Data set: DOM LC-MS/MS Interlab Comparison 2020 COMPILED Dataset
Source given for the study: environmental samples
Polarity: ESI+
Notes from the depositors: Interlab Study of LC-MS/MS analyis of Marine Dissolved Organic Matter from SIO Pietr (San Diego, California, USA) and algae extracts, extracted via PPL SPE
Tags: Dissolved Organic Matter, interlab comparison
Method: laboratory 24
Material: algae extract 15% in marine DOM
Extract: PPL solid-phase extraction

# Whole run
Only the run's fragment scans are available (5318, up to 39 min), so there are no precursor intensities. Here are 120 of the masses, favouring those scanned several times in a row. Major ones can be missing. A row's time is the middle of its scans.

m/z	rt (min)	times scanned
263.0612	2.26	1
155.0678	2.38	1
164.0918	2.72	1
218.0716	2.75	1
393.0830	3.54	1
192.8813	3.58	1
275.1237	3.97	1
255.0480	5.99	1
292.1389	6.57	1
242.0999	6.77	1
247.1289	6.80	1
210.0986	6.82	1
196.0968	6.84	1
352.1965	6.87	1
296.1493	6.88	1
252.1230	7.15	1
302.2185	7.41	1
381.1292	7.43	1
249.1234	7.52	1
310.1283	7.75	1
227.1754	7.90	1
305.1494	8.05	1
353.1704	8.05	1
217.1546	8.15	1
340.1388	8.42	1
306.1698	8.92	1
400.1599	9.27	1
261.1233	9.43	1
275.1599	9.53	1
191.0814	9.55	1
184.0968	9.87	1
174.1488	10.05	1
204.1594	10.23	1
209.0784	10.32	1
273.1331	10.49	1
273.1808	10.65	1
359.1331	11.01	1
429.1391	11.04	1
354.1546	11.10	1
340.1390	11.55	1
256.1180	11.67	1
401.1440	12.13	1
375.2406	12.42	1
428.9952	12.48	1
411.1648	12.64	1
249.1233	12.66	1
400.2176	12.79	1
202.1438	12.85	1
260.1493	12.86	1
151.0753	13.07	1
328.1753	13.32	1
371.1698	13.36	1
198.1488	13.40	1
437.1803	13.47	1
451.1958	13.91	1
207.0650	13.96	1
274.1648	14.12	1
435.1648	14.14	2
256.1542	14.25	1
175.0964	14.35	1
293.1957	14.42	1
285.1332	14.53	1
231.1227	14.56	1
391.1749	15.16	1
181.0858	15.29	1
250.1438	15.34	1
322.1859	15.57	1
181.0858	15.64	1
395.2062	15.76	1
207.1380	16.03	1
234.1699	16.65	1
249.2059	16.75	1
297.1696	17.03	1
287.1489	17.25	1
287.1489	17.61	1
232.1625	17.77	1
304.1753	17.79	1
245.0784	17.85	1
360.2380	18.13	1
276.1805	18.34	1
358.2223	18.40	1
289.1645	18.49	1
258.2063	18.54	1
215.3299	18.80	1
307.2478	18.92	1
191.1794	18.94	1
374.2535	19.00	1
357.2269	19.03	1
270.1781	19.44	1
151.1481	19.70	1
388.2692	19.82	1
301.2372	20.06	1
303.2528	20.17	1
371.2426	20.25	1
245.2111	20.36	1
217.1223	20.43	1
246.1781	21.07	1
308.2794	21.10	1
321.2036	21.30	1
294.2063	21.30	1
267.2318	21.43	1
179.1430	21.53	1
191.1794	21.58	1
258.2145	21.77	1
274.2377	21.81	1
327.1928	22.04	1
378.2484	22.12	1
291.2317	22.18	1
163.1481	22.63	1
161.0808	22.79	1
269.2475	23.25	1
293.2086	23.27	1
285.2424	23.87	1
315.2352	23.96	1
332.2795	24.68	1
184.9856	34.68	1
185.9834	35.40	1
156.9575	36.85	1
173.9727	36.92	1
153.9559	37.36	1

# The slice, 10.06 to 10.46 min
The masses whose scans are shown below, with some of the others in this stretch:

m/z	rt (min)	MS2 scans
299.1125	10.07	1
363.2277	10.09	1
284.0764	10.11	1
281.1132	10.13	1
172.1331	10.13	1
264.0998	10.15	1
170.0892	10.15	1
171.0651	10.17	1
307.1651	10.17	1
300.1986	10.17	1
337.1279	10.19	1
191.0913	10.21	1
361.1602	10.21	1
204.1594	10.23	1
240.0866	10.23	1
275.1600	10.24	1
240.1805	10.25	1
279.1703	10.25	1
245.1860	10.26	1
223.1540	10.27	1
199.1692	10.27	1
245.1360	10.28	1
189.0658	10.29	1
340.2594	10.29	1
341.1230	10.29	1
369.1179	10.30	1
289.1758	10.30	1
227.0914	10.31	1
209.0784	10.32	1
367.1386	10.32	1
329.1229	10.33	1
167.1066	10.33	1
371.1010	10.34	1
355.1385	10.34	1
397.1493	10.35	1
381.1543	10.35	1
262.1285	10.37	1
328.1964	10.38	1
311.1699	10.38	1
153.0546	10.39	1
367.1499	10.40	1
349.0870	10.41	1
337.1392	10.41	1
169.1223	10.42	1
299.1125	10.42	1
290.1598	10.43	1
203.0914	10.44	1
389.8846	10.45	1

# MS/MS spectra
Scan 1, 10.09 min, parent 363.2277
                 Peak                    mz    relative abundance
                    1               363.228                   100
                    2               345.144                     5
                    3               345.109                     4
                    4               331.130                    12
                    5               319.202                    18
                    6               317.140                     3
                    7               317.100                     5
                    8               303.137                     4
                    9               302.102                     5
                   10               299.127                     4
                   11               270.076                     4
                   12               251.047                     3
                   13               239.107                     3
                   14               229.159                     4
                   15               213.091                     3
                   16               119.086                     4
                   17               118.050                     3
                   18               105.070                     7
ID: Probably not a sample metabolite as such: calcium adduct ion, CaC14H35N4O4+. Estimated probability 0.65.

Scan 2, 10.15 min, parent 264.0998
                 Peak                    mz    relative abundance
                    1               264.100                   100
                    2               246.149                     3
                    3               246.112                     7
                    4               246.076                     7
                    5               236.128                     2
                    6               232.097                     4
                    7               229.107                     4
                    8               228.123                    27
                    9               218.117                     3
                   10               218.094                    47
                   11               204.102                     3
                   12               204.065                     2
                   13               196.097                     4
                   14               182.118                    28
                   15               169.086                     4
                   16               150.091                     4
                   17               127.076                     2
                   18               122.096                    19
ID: Candidate ion formulas, none certain: C11H19ClNO4+ 0.39. Neutral losses: HCl to 228.123, CH2O2 to 218.094. Fragments with one fitting formula: 150.091 C9H12NO+, 122.096 C8H12N+.

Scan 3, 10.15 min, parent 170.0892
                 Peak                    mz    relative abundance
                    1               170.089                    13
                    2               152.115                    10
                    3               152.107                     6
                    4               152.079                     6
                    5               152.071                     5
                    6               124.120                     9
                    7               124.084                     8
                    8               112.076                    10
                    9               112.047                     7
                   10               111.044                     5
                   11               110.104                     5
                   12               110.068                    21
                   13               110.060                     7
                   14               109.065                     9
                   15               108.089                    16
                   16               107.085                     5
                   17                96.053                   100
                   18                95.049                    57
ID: Composition C9H13O3+; not identified further. What was isolated is the M+1 isotope of that ion.

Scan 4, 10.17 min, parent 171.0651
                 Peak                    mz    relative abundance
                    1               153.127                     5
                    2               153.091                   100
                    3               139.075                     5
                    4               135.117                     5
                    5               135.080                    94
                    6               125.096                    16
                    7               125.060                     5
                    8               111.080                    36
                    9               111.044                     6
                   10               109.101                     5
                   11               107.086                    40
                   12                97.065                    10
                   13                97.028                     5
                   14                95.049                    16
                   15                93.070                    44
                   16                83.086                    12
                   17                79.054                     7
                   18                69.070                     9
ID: Likely formula C8H10O4 ([M+H]+, ion C8H11O4+). Some main peaks are unassigned, so the spectrum may be mixed.

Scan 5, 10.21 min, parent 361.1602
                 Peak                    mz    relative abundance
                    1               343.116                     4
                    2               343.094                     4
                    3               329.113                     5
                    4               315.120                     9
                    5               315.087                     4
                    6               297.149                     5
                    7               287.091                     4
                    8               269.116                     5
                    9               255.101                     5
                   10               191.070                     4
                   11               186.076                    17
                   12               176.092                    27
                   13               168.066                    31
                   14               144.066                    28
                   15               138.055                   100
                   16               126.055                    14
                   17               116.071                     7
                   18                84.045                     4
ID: Best ion formula, uncertain: C15H25N2O8+. Estimated probability 0.62.
Peaks:
  m/z 116.071 C5H10NO2+
  m/z 126.055 C6H8NO2+
  m/z 138.055 C7H8NO2+
  m/z 144.066 C6H10NO3+
  m/z 168.066 C8H10NO3+
  m/z 176.092 C7H14NO4+
  m/z 186.076 C8H12NO4+
Chance of each structure:
  COC(=O)C(C)NC(=O)C(C)OC1C(O)C2COC(O2)C1NC(C)=O as [M+H]+ (in silico): 9%
  COC(=O)C(C)NC(=O)C(C)OC1C(O)C(CO)OC(O)C1NC(C)=O as [M+H-H2O]+ (in silico): 4%
  other: 87%

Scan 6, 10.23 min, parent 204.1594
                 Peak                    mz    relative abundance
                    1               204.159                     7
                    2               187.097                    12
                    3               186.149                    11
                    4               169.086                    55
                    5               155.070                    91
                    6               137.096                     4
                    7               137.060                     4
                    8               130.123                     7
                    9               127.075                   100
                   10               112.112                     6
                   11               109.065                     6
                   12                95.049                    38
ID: Likely formula C10H21NO3 ([M+H]+, ion C10H22NO3+).

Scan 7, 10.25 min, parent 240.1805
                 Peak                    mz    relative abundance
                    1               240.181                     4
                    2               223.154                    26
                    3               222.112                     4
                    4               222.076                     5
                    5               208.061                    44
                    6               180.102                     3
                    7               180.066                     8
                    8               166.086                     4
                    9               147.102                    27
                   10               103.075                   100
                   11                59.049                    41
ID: [M+NH4]+ of C10H22O5: Tetraglyme, COCCOCCOCCOCCOC. Estimated probability 0.91. Class: Organooxygen compounds.
Peaks:
  m/z 59.049 C3H7O+
  m/z 103.075 C5H11O2+ (piece *CCOCCOC)
  m/z 147.102 C7H15O3+ (piece *CCOCCOCCOC)
  m/z 223.154 C10H23O5+
  m/z 240.181 precursor
Chance of each structure for C10H22O5 [M+NH4]+:
  Tetraglyme, COCCOCCOCCOCCOC: 91%
  other: 9%

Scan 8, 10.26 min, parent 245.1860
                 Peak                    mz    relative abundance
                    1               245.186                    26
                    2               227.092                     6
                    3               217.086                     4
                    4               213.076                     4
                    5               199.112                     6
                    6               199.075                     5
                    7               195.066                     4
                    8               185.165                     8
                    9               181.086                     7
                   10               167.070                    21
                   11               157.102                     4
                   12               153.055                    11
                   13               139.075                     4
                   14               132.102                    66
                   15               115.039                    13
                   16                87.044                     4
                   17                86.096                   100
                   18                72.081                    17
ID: Likely formula C12H24N2O3 ([M+H]+, ion C12H25N2O3+). Estimated probability 0.85. Class: Carboxylic acids and derivatives.
Peaks:
  m/z 72.081 C4H10N+
  m/z 86.096 C5H12N+
  m/z 87.044 C4H7O2+
  m/z 115.039 C5H7O3+
  m/z 132.102 C6H14NO2+
  m/z 185.165 C10H21N2O+
  m/z 245.186 precursor
Chance of each structure for C12H24N2O3 [M+H]+:
  H-Leu-Ile-OH, CCC(C)C(NC(=O)C(N)CC(C)C)C(=O)O: 13%
  other: 87%

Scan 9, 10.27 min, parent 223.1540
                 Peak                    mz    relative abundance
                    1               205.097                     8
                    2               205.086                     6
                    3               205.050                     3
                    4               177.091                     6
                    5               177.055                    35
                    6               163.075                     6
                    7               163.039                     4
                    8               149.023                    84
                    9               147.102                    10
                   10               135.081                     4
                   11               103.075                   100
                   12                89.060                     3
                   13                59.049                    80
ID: Comes out with scan 7, and together they fit one molecule, C10H22O5, as [M+NH4]+ there and [M+H]+ here. Tentatively Tetraglyme, COCCOCCOCCOCCOC or a related isomer (C10H22O5, [M+H]+). Estimated probability 0.66.
Peaks:
  m/z 59.049 C3H7O+
  m/z 103.075 C5H11O2+
  m/z 135.081 C9H11O+
  m/z 147.102 C7H15O3+

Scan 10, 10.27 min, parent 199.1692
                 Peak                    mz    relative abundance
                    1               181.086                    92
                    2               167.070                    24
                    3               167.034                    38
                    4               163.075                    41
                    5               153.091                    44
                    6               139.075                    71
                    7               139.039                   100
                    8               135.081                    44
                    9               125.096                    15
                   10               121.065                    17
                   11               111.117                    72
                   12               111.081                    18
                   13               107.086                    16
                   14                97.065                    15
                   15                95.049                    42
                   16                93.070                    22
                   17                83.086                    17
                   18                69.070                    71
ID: Likely formula C12H22O2 ([M+H]+, ion C12H23O2+). Some main peaks are unassigned, so the spectrum may be mixed.

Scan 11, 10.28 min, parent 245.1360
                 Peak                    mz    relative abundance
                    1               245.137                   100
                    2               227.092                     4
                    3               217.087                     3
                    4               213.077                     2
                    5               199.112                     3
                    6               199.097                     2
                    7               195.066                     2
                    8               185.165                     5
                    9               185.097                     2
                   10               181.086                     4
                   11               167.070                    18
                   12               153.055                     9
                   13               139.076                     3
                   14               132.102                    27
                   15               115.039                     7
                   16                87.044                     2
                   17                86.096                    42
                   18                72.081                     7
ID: Appears at about the same time as scan 7, and the two masses fit one molecule, C10H22O5, as [M+NH4]+ there and [M+Na]+ here. Without that clue: Fragments with one fitting formula: 86.096 C5H12N+, 72.081 C4H10N+. Possible markers: 86.096 (leucine or isoleucine immonium).

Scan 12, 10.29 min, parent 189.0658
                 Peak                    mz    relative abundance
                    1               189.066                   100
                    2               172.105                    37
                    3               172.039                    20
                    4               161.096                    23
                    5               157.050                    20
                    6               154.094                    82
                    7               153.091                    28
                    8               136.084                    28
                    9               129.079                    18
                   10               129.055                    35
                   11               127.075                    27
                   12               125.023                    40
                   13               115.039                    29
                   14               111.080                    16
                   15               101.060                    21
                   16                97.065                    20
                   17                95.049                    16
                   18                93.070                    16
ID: Neutral losses: NH3 to 172.039. Fragments with one fitting formula: 111.080 C7H11O+, 101.060 C5H9O2+, 97.065 C6H9O+, 95.049 C6H7O+, 93.070 C7H9+.

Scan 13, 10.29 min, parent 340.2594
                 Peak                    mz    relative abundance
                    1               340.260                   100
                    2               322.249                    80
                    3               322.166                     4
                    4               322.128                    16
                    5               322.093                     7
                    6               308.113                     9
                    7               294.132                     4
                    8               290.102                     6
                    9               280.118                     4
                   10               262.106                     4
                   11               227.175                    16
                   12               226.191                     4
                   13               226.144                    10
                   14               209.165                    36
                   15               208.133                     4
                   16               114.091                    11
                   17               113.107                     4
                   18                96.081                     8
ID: Best ion formula, uncertain: C18H34N3O3+. Estimated probability 0.79.
Peaks:
  m/z 96.081 C6H10N+
  m/z 113.107 C6H13N2+
  m/z 114.091 C6H12NO+
  m/z 208.133 C12H18NO2+
  m/z 209.165 C12H21N2O+
  m/z 226.144 C12H20NO3+
  m/z 226.191 C12H24N3O+
  m/z 227.175 C12H23N2O2+
  m/z 322.249 C18H32N3O2+
  m/z 340.260 precursor
Chance of each structure for C18H33N3O3 [M+H]+:
  O=C1CCCCCNC(=O)CCCCCNC(=O)CCCCCN1: 10%
  other: 90%

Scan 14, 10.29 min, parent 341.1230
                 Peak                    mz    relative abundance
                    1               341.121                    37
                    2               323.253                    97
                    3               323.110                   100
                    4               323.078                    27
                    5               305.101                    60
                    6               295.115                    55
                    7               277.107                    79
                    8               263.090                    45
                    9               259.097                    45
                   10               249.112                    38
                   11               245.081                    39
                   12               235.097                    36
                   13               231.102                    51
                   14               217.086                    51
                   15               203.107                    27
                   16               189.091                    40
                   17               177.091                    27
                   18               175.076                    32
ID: Likely formula C16H20O8 ([M+H]+, ion C16H21O8+). Estimated probability 0.71.
Peaks:
  m/z 175.076 C11H11O2+
  m/z 177.091 C11H13O2+
  m/z 189.091 C12H13O2+
  m/z 203.107 C13H15O2+
  m/z 217.086 C13H13O3+
  m/z 231.102 C14H15O3+
  m/z 235.097 C13H15O4+
  m/z 245.081 C14H13O4+
  m/z 249.112 C14H17O4+
  m/z 259.097 C15H15O4+
  m/z 277.107 C15H17O5+
  m/z 305.101 C16H17O6+
  m/z 341.121 precursor

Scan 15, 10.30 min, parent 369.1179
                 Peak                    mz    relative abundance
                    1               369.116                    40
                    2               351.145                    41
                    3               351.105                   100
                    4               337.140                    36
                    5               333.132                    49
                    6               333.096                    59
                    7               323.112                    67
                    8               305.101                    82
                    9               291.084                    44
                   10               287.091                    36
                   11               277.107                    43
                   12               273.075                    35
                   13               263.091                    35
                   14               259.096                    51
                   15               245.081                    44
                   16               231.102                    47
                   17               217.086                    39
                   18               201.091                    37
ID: Likely formula C17H20O9 ([M+H]+, ion C17H21O9+). Estimated probability 0.76.
Peaks:
  m/z 201.091 C13H13O2+
  m/z 217.086 C13H13O3+
  m/z 231.102 C14H15O3+
  m/z 245.081 C14H13O4+
  m/z 259.096 C15H15O4+
  m/z 263.091 C14H15O5+
  m/z 273.075 C15H13O5+
  m/z 277.107 C15H17O5+
  m/z 287.091 C16H15O5+
  m/z 305.101 C16H17O6+
  m/z 369.116 precursor

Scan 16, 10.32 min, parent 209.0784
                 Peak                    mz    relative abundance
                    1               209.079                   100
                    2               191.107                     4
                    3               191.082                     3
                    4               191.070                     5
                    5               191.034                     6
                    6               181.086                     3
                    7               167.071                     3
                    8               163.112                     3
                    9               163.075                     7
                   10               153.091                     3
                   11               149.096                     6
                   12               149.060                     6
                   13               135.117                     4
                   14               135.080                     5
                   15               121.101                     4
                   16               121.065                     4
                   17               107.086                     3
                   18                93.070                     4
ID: Best ion formula, uncertain: C9H14NaO4+.

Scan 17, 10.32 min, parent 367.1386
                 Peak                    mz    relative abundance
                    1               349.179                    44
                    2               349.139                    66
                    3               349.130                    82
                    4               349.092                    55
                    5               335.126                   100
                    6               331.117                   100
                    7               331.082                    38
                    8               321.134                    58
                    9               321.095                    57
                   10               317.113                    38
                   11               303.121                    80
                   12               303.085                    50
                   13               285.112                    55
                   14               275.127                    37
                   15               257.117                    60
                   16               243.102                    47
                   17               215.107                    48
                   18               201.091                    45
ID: Likely formula C18H22O8 ([M+H]+, ion C18H23O8+). Estimated probability 0.93.
Peaks:
  m/z 201.091 C13H13O2+
  m/z 215.107 C14H15O2+
  m/z 243.102 C15H15O3+
  m/z 257.117 C16H17O3+
  m/z 285.112 C17H17O4+
  m/z 321.134 C17H21O6+
Chance of each structure for C18H22O8 [M+H]+:
  CC(O)C1OC(=O)CC2=C1C(O)C1OC(=O)C3(C)C(O)C4OC4C2(C)C13: 6%
  CC(O)c1oc(=O)cc2c1CC1OC(=O)C3(C)C(O)C(O)C(O)C2(C)C13 (in silico): 5%
  other: 89%

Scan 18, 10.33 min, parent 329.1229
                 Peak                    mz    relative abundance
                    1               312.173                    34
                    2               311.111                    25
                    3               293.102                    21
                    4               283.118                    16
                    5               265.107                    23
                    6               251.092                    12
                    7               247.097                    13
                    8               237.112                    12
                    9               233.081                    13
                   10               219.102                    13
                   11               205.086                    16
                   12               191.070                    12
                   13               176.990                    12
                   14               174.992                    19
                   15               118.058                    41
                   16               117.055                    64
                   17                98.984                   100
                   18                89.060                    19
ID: Likely formula C15H20O8 ([M+H]+, ion C15H21O8+). Estimated probability 0.72.
Peaks:
  m/z 89.060 C4H9O2+
  m/z 117.055 C5H9O3+
  m/z 191.070 C11H11O3+
  m/z 205.086 C12H13O3+
  m/z 219.102 C13H15O3+
  m/z 233.081 C13H13O4+
  m/z 237.112 C13H17O4+
  m/z 247.097 C14H15O4+
  m/z 251.092 C13H15O5+
  m/z 265.107 C14H17O5+
  m/z 283.118 C14H19O6+
  m/z 293.102 C15H17O6+

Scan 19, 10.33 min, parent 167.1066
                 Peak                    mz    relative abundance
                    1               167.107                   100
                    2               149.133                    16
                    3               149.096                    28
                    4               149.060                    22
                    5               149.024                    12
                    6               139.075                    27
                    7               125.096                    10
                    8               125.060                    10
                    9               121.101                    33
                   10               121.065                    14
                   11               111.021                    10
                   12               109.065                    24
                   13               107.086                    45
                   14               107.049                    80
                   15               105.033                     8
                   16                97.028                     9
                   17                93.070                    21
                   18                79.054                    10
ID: Likely formula C10H14O2 ([M+H]+, ion C10H15O2+). Estimated probability 0.79.
Peaks:
  m/z 79.054 C6H7+
  m/z 93.070 C7H9+
  m/z 97.028 C5H5O2+
  m/z 105.033 C7H5O+
  m/z 107.049 C7H7O+
  m/z 107.086 C8H11+
  m/z 109.065 C7H9O+
  m/z 121.065 C8H9O+
  m/z 121.101 C9H13+
  m/z 125.060 C7H9O2+
  m/z 125.096 C8H13O+
  m/z 139.075 C8H11O2+
  m/z 149.096 C10H13O+
  m/z 167.107 precursor

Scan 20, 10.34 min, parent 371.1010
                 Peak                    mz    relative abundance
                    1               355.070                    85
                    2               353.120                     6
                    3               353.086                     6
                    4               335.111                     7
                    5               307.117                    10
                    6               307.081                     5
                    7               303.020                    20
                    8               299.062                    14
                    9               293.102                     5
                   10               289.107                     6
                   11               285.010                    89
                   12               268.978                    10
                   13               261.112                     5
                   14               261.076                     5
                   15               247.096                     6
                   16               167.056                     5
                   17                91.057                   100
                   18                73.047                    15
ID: Reads as siloxane background ion. Estimated probability 0.55.

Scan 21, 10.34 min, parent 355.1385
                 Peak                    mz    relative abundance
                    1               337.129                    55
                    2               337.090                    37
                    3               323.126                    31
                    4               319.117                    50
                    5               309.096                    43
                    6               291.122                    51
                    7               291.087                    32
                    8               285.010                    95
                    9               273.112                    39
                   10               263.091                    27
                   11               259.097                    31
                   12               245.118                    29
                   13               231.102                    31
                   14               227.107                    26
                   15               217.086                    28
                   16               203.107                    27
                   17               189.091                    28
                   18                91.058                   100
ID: Likely formula C17H22O8 ([M+H]+, ion C17H23O8+). Estimated probability 0.94.
Peaks:
  m/z 189.091 C12H13O2+
  m/z 203.107 C13H15O2+
  m/z 217.086 C13H13O3+
  m/z 227.107 C15H15O2+
  m/z 231.102 C14H15O3+
  m/z 245.118 C15H17O3+
  m/z 259.097 C15H15O4+
  m/z 263.091 C14H15O5+
  m/z 273.112 C16H17O4+
  m/z 291.087 C15H15O6+
  m/z 291.122 C16H19O5+
  m/z 309.096 C15H17O7+
  m/z 337.129 C17H21O7+

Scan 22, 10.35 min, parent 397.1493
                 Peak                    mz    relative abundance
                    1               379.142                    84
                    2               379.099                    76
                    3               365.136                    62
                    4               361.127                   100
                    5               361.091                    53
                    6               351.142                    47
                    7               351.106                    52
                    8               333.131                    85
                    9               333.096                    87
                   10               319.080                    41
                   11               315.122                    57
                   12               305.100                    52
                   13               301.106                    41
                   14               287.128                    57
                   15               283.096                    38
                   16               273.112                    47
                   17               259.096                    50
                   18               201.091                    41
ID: Likely formula C19H24O9 ([M+H]+, ion C19H25O9+). Estimated probability 0.97.
Peaks:
  m/z 201.091 C13H13O2+
  m/z 259.096 C15H15O4+
  m/z 273.112 C16H17O4+
  m/z 283.096 C17H15O4+
  m/z 287.128 C17H19O4+
  m/z 301.106 C17H17O5+
  m/z 315.122 C18H19O5+

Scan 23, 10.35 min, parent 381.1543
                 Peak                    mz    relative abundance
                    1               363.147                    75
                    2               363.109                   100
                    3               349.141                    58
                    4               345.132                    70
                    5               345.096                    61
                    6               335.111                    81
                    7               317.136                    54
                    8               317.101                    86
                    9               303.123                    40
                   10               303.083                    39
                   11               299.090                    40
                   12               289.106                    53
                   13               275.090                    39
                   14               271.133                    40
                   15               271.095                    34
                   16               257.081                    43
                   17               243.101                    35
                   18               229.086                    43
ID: Likely formula C19H24O8 ([M+H]+, ion C19H25O8+).

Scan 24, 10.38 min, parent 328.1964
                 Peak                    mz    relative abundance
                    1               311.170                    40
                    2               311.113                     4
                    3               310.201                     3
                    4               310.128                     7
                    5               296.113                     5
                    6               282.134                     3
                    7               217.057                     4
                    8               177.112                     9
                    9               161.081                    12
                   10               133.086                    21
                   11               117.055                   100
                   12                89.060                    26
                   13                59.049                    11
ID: [M+NH4]+ of C13H26O8, probably COC(=O)COCCOCCOCCOCCOCCO. Estimated probability 0.70. Class: Carboxylic acids and derivatives.
Peaks:
  m/z 59.049 C3H7O+
  m/z 89.060 C4H9O2+ (piece *CCOCCO)
  m/z 117.055 C5H9O3+
  m/z 133.086 C6H13O3+ (piece *CCOCCOCCO)
  m/z 161.081 C7H13O4+
  m/z 177.112 C8H17O4+ (piece *CCOCCOCCOCCO)
  m/z 311.170 C13H27O8+
Chance of each structure for C13H26O8 [M+NH4]+:
  COC(=O)COCCOCCOCCOCCOCCO: 70%
  other: 30%

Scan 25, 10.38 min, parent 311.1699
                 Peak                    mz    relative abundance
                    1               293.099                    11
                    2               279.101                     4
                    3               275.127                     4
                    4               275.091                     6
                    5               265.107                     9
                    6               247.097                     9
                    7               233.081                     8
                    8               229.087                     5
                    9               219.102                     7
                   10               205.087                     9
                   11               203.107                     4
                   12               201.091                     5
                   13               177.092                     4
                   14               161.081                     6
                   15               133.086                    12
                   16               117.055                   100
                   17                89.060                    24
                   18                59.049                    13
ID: Elutes with scan 24, and the two masses fit one molecule, C13H26O8, as [M+NH4]+ there and [M+H]+ here. Tentatively COC(=O)COCCOCCOCCOCCOCCO or a related isomer (C13H26O8, [M+H]+). Estimated probability 0.51.
Peaks:
  m/z 59.049 C3H7O+
  m/z 89.060 C4H9O2+
  m/z 117.055 C5H9O3+
  m/z 133.086 C6H13O3+
  m/z 161.081 C7H13O4+
  m/z 177.092 C11H13O2+
Chance of each structure for C13H26O8 [M+H]+:
  COC(=O)COCCOCCOCCOCCOCCO: 20%
  other: 80%

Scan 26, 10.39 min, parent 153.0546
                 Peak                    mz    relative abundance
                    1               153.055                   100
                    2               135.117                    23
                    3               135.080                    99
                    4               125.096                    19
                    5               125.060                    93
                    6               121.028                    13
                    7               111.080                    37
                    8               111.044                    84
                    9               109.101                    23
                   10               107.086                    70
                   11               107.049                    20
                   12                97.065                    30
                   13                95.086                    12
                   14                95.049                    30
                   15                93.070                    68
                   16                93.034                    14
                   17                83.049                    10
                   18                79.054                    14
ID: Composition C8H9O3+; not identified further. Estimated probability 1.00.
Peaks:
  m/z 79.054 C6H7+
  m/z 83.049 C5H7O+
  m/z 93.034 C6H5O+
  m/z 95.049 C6H7O+
  m/z 97.065 C6H9O+
  m/z 107.049 C7H7O+
  m/z 111.044 C6H7O2+
  m/z 121.028 C7H5O2+
  m/z 125.060 C7H9O2+
  m/z 153.055 precursor

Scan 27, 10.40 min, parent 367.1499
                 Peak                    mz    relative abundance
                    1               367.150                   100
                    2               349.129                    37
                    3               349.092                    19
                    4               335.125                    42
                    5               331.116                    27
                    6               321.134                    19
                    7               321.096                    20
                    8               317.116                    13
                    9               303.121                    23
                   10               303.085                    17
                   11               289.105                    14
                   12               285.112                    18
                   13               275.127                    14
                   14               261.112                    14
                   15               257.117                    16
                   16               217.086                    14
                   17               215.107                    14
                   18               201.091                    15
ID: Best ion formula, uncertain: C17H23N2O7+. This spectrum alone may not be enough to confirm it. Estimated probability 0.62.
Peaks:
  m/z 201.091 C13H13O2+
  m/z 215.107 C14H15O2+
  m/z 217.086 C13H13O3+
  m/z 257.117 C16H17O3+
  m/z 261.112 C15H17O4+
  m/z 367.150 precursor

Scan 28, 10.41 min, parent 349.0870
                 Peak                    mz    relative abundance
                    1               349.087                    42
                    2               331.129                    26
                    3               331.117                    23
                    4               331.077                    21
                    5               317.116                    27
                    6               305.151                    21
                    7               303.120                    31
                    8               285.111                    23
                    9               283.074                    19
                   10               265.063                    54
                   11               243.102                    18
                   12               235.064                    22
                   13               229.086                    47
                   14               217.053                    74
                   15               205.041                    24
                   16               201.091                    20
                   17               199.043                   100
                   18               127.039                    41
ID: Probably not a sample metabolite as such: calcium adduct ion, CaC12H23NO6S+. Estimated probability 0.56.

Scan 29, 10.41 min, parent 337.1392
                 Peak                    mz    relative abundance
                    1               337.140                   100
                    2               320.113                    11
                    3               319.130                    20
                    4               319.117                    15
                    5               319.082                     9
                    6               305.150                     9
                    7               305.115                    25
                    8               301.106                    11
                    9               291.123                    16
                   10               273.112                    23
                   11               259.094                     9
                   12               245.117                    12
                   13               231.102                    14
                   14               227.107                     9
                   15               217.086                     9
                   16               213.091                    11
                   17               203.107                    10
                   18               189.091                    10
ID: Likely formula C16H20N2O6 ([M+H]+, ion C16H21N2O6+). This scan alone may not settle the call. Estimated probability 0.73.
Peaks:
  m/z 189.091 C12H13O2+
  m/z 203.107 C13H15O2+
  m/z 213.091 C14H13O2+
  m/z 217.086 C13H13O3+
  m/z 227.107 C15H15O2+
  m/z 231.102 C14H15O3+
  m/z 245.117 C15H17O3+
  m/z 320.113 C16H18NO6+
  m/z 337.140 precursor

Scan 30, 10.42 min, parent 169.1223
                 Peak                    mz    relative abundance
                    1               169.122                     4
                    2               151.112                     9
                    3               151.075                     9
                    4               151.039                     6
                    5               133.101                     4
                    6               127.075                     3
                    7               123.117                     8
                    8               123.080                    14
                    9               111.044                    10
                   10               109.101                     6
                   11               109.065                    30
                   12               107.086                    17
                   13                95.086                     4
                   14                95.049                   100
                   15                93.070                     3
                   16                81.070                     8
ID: Likely formula C10H16O2 ([M+H]+, ion C10H17O2+). Estimated probability 0.97.
Peaks:
  m/z 81.070 C6H9+
  m/z 95.049 C6H7O+
  m/z 95.086 C7H11+
  m/z 107.086 C8H11+
  m/z 109.065 C7H9O+
  m/z 109.101 C8H13+
  m/z 111.044 C6H7O2+
  m/z 123.080 C8H11O+
  m/z 123.117 C9H15+
  m/z 151.112 C10H15O+
  m/z 169.122 precursor
Chance of each structure for C10H16O2 [M+H]+:
  Massoia lactone, CCCCCC1CC=CC(=O)O1: 7%
  4-hydroxy-2-(3-methylbutyl)cyclopent-2-en-1-one, CC(C)CCC1=CC(O)CC1=O: 6%
  8-Hydroxycarvotanacetone, CC1=CCC(C(C)(C)O)CC1=O: 4%
  CC1=CC(O)C(C(C)C)CC1=O: 3%
  other: 80%

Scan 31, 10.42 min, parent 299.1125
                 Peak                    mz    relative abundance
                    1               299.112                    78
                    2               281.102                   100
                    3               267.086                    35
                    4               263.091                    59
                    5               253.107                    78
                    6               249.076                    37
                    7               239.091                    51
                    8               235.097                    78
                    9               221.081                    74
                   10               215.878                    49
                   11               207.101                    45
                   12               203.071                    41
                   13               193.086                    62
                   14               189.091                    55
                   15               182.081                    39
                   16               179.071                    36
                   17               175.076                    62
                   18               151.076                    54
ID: Likely formula C14H18O7 ([M+H]+, ion C14H19O7+). Estimated probability 0.85.
Peaks:
  m/z 151.076 C9H11O2+
  m/z 175.076 C11H11O2+
  m/z 179.071 C10H11O3+
  m/z 189.091 C12H13O2+
  m/z 193.086 C11H13O3+
  m/z 203.071 C12H11O3+
  m/z 207.101 C12H15O3+
  m/z 221.081 C12H13O4+
  m/z 235.097 C13H15O4+
  m/z 239.091 C12H15O5+
  m/z 249.076 C13H13O5+
  m/z 253.107 C13H17O5+
  m/z 263.091 C14H15O5+
  m/z 267.086 C13H15O6+
  m/z 281.102 C14H17O6+
  m/z 299.112 precursor

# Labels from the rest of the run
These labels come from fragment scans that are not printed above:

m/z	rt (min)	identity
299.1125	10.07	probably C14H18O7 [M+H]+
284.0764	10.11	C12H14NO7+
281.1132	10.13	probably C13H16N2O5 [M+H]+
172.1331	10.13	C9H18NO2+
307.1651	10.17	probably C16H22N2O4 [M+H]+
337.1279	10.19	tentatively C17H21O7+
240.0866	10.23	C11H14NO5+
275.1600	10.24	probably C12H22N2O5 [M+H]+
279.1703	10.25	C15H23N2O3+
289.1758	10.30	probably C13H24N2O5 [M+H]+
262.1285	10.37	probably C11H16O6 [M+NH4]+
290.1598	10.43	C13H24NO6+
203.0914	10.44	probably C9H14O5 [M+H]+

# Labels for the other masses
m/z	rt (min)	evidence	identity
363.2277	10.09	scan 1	probably a calcium adduct ion
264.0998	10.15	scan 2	unknown
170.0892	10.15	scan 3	perhaps an isotope peak of C9H13O3+
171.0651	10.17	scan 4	probably C8H10O4 [M+H]+ (the spectrum may be mixed)
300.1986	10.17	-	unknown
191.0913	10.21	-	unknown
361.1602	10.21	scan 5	tentatively C15H25N2O8+
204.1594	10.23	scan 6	probably C10H21NO3 [M+H]+
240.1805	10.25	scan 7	Tetraglyme, C10H22O5 [M+NH4]+, usually a lab contaminant
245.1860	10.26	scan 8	probably C12H24N2O3 [M+H]+
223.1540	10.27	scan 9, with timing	probably [M+H]+ of the molecule that gives 240.1805 (Tetraglyme), usually a lab contaminant
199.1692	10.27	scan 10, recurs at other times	probably C12H22O2 [M+H]+ (the spectrum may be mixed) (perhaps background, or a peak's tail)
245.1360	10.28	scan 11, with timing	probably [M+Na]+ of the molecule that gives 240.1805 (Tetraglyme), usually a lab contaminant
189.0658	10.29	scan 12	unknown
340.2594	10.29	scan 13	tentatively C18H34N3O3+
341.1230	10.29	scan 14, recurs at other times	probably C16H20O8 [M+H]+ (perhaps background, or a peak's tail)
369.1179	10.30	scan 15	probably C17H20O9 [M+H]+
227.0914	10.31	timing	probably [M+H-H2O]+ of the molecule that gives 262.1285 (C11H16O6)
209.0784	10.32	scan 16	tentatively C9H14NaO4+
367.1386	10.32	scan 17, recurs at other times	probably C18H22O8 [M+H]+ (perhaps background, or a peak's tail)
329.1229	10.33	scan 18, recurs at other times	probably C15H20O8 [M+H]+ (perhaps background, or a peak's tail)
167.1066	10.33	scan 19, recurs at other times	probably C10H14O2 [M+H]+ (perhaps background, or a peak's tail)
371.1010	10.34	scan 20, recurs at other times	probably a siloxane background ion (perhaps background, or a peak's tail)
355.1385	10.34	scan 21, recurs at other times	probably C17H22O8 [M+H]+ (perhaps background, or a peak's tail)
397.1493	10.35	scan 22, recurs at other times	probably C19H24O9 [M+H]+ (perhaps background, or a peak's tail)
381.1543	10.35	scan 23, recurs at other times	probably C19H24O8 [M+H]+ (perhaps background, or a peak's tail)
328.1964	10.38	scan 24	likely COC(=O)COCCOCCOCCOCCOCCO, C13H26O8 [M+NH4]+, usually a lab contaminant
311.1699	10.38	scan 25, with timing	probably [M+H]+ of the molecule that gives 328.1964 (likely COC(=O)COCCOCCOCCOCCOCCO), usually a lab contaminant
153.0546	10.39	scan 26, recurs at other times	C8H9O3+ (perhaps background, or a peak's tail)
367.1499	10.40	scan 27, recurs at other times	tentatively C17H23N2O7+ (perhaps background, or a peak's tail)
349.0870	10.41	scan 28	probably a calcium adduct ion
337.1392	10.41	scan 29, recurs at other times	probably C16H20N2O6 [M+H]+ (perhaps background, or a peak's tail)
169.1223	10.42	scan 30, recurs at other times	probably C10H16O2 [M+H]+ (perhaps background, or a peak's tail)
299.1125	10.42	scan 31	probably C14H18O7 [M+H]+
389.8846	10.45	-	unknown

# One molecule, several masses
- At 10.25 min, 3 masses probably come from one molecule, Tetraglyme (C10H22O5), usually a lab contaminant: 240.1805 [M+NH4]+, 223.1540 [M+H]+ and 245.1360 [M+Na]+.
- At 10.37 min, 2 masses probably come from one molecule, C11H16O6: 262.1285 [M+NH4]+ and 227.0914 [M+H-H2O]+.
- At 10.38 min, 2 masses probably come from one molecule, likely COC(=O)COCCOCCOCCOCCOCCO (C13H26O8), usually a lab contaminant: 328.1964 [M+NH4]+ and 311.1699 [M+H]+.